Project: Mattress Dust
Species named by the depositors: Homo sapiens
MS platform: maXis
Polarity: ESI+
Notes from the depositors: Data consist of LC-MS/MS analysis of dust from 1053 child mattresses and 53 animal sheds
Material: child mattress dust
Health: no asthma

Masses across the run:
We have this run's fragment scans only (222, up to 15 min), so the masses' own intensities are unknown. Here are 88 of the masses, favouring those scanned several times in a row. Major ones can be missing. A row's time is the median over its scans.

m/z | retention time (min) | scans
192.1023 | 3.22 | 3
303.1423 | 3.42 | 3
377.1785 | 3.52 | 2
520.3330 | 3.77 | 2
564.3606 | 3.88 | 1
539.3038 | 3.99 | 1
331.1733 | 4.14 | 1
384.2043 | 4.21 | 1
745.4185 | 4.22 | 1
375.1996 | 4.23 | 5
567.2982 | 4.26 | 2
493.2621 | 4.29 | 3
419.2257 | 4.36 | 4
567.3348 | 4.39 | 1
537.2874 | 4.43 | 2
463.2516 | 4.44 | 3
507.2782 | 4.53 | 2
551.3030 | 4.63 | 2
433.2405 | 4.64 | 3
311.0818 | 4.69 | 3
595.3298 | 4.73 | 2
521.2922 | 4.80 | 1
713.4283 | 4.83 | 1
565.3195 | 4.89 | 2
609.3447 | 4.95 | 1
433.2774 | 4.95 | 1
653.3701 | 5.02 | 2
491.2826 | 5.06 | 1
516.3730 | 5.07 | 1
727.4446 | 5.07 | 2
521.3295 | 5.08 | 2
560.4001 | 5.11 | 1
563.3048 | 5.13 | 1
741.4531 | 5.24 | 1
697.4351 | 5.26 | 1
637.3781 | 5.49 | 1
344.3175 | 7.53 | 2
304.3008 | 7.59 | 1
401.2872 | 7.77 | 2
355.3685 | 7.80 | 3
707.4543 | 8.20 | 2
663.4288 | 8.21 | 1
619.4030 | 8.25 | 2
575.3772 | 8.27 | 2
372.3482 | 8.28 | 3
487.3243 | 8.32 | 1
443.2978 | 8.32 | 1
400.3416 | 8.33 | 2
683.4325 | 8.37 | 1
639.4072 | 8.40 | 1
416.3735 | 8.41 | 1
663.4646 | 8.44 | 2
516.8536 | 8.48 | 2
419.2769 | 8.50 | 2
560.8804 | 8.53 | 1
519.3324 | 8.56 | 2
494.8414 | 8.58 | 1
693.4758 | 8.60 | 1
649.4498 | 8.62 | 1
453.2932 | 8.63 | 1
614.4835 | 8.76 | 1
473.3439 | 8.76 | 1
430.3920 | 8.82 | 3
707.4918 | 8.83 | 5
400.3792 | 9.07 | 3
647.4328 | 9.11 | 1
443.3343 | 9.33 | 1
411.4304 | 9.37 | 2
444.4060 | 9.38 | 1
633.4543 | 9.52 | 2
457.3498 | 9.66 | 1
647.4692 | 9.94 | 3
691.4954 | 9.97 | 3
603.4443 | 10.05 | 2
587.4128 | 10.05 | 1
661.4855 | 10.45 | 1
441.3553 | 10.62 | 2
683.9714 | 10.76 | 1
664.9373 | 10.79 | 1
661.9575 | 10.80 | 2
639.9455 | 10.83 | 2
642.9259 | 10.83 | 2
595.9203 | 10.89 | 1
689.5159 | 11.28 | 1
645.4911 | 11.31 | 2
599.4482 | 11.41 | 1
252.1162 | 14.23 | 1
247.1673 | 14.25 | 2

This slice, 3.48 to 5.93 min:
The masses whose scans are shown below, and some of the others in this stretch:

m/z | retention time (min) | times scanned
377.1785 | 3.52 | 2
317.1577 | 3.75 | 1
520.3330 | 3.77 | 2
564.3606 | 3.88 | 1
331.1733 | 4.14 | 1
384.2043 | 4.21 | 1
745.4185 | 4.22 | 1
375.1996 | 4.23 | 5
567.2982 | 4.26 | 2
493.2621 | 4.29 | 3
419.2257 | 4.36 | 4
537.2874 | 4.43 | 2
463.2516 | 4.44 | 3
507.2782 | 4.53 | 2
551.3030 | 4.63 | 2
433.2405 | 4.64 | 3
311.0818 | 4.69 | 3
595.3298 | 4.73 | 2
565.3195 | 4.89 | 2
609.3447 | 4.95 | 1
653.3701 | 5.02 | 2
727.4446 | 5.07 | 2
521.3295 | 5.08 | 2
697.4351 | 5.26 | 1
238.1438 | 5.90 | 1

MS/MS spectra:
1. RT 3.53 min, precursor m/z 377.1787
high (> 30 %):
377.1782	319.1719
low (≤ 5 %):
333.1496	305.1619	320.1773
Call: Tentative composition C15H30NaO9+. Class: Carboxylic acids and derivatives.
Annotated peaks:
m/z 377.1782 C15H30NaO9+ (precursor)
m/z 333.1496 C13H26NaO8+
m/z 305.1619 C14H25O7+

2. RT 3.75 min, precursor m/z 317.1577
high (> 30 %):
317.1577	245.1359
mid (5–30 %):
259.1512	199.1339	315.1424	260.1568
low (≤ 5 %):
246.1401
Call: Ranked ion formulas (unconfirmed): C19H22FO3+ 0.29.

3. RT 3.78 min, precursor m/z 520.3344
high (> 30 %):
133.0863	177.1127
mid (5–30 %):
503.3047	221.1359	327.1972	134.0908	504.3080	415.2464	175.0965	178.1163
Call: Likely undecaethylene glycol, OCCOCCOCCOCCOCCOCCOCCOCCOCCOCCOCCO (C22H46O12, [M+NH4]+). Class: Organooxygen compounds.
Possible structures for C22H46O12 [M+NH4]+ (probability):
undecaethylene glycol, OCCOCCOCCOCCOCCOCCOCCOCCOCCOCCOCCO (0.85)
something else (0.15)
Annotated peaks:
m/z 503.3047 C22H47O12+
m/z 221.1359 C10H21O5+ (piece *CCOCCOCCOCCOCCO)
m/z 177.1127 C8H17O4+ (piece *CCOCCOCCOCCO)
m/z 175.0965 C8H15O4+
m/z 133.0863 C6H13O3+ (piece *CCOCCOCCO)

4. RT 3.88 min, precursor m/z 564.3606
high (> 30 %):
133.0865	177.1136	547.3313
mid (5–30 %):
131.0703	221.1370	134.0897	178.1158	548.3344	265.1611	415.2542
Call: Likely dodecaethylene glycol, OCCOCCOCCOCCOCCOCCOCCOCCOCCOCCOCCOCCO (C24H50O13, [M+NH4]+). Class: Organooxygen compounds.
Possible structures for C24H50O13 [M+NH4]+ (probability):
dodecaethylene glycol, OCCOCCOCCOCCOCCOCCOCCOCCOCCOCCOCCOCCO (0.88)
something else (0.12)
Annotated peaks:
m/z 547.3313 C24H51O13+
m/z 415.2542 C18H39O10+ (piece *OCCOCCOCCOCCOCCOCCOCCOCCOCCO)
m/z 265.1611 C19H21O+
m/z 221.1370 C10H21O5+ (piece *CCOCCOCCOCCOCCO)
m/z 177.1136 C8H17O4+ (piece *CCOCCOCCOCCO)
m/z 133.0865 C6H13O3+ (piece *CCOCCOCCO)
m/z 131.0703 C6H11O3+

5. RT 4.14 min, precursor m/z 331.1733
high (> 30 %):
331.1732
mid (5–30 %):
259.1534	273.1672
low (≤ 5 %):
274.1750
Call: Ion C14H28NaO7+, likely [M+Na]+ of C14H28O7; structure open. A better scan would help confirm this.
Possible structures for C14H28O7 [M+Na]+ (probability):
CCCOCCOCCOCCOCCOCCC(=O)O (0.13)
2-[2-[2-[2-(2-butoxyethoxy)ethoxy]ethoxy]ethoxy]acetic acid, CCCCOCCOCCOCCOCCOCC(=O)O (0.09)
CC(CO)OCC(C)OCC(C)OCC(C)OCC(=O)O (0.03)
something else (0.75)

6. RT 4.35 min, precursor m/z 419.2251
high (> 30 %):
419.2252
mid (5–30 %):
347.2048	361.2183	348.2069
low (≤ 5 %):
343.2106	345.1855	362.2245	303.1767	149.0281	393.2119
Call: Tentatively CCCCOCCOCCOCCOCCOCCOCCOCC(=O)O (C18H36O9, [M+Na]+).
Possible structures for C18H36O9 [M+Na]+ (probability):
CCCCOCCOCCOCCOCCOCCOCCOCC(=O)O (0.66)
something else (0.34)
Annotated peaks:
m/z 419.2252 C18H36NaO9+ (precursor)
m/z 345.1855 C15H30NaO7+

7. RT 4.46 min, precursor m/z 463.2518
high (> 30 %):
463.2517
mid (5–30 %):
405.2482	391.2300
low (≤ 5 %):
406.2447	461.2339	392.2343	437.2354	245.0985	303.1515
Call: Ion C20H40NaO10+, likely [M+Na]+ of C20H40O10; structure open.
Possible structures for C20H40O10 [M+Na]+ (probability):
CCCCOCCOCCOCCOCCOCCOCCOCCOCC(=O)O (0.52)
something else (0.48)

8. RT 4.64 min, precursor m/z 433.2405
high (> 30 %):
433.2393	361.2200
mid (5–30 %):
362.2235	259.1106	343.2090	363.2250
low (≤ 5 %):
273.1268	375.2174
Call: Tentative composition C19H38NaO9+. A better scan would help confirm this.
Possible structures for C19H38O9 [M+Na]+ (probability):
CCCCOCCOCCOCCOCCOCCOCCOCCC(=O)O (0.16)
something else (0.84)

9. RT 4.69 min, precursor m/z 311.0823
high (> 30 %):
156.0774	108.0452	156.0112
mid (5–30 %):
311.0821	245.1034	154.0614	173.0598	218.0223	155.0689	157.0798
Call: Likely Sulfadimethoxine, COc1cc(NS(=O)(=O)c2ccc(N)cc2)nc(OC)n1 (C12H14N4O4S, [M+H]+).
Possible structures for C12H14N4O4S [M+H]+ (probability):
Sulfadimethoxine, COc1cc(NS(=O)(=O)c2ccc(N)cc2)nc(OC)n1 (0.78)
sulphamoprine, COc1cc(OC)nc(NS(=O)(=O)c2ccc(N)cc2)n1 (0.09)
Sulfadoxine, COc1ncnc(NS(=O)(=O)c2ccc(N)cc2)c1OC (0.05)
something else (0.08)
Annotated peaks:
m/z 311.0821 C12H15N4O4S+ (precursor)
m/z 245.1034 C12H13N4O2+
m/z 218.0223 C6H8N3O4S+ (piece *S(=O)(=O)Nc1cc(OC)nc(OC)n1)
m/z 156.0774 C6H10N3O2+ (piece *Nc1cc(OC)nc(OC)n1)
m/z 156.0112 C6H6NO2S+ (piece *S(=O)(=O)c1ccc(N)cc1)
m/z 154.0614 C6H8N3O2+ (piece *Nc1cc(OC)nc(OC)n1)
m/z 108.0452 C6H6NO+

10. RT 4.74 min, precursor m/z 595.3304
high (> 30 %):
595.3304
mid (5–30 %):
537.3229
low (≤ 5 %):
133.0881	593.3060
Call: Tentative composition C33H45N4O6+. What was isolated is the M+2 isotope of that ion.

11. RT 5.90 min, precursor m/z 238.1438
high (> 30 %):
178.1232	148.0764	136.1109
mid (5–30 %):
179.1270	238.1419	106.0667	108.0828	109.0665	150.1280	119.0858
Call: Ion C13H20NO3+, likely [M+H]+ of C13H19NO3; structure open.
Annotated peaks:
m/z 238.1419 C13H20NO3+ (precursor)
m/z 178.1232 C11H16NO+
m/z 150.1280 C10H16N+
m/z 148.0764 C9H10NO+
m/z 136.1109 C9H14N+
m/z 119.0858 C9H11+
m/z 109.0665 C7H9O+
m/z 106.0667 C7H8N+

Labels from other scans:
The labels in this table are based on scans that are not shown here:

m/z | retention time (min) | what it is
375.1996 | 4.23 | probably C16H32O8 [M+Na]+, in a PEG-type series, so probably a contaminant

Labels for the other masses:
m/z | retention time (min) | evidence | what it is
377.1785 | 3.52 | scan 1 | tentatively C15H30NaO9+
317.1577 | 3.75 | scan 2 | no label
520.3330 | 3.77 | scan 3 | likely undecaethylene glycol, C22H46O12 [M+NH4]+, usually a lab contaminant
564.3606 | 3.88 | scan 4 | likely dodecaethylene glycol, C24H50O13 [M+NH4]+, usually a lab contaminant
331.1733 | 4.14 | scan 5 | probably C14H28O7 [M+Na]+, in a PEG-type series, so probably a contaminant
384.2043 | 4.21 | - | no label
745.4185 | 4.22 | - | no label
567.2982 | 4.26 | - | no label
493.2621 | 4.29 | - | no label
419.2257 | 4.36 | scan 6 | tentatively CCCCOCCOCCOCCOCCOCCOCCOCC(=O)O, C18H36O9 [M+Na]+, usually a lab contaminant
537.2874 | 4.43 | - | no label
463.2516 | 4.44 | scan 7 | probably C20H40O10 [M+Na]+, in a PEG-type series, so probably a contaminant
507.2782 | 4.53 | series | probably a PEG-type polymer or detergent, one of a series with steps of C2H4O
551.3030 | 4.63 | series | probably a PEG-type polymer or detergent, one of a series with steps of C2H4O
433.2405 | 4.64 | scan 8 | tentatively C19H38NaO9+
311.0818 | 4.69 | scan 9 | likely Sulfadimethoxine, C12H14N4O4S [M+H]+, often an added standard
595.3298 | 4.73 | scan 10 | perhaps an isotope peak of C33H45N4O6+, in a PEG-type series, so probably a contaminant
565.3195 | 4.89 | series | probably a PEG-type polymer or detergent, one of a series with steps of C2H4O
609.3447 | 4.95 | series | probably a PEG-type polymer or detergent, one of a series with steps of C2H4O
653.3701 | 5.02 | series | probably a PEG-type polymer or detergent, one of a series with steps of C2H4O
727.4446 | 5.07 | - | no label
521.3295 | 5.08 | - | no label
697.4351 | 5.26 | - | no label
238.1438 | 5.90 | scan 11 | probably C13H19NO3 [M+H]+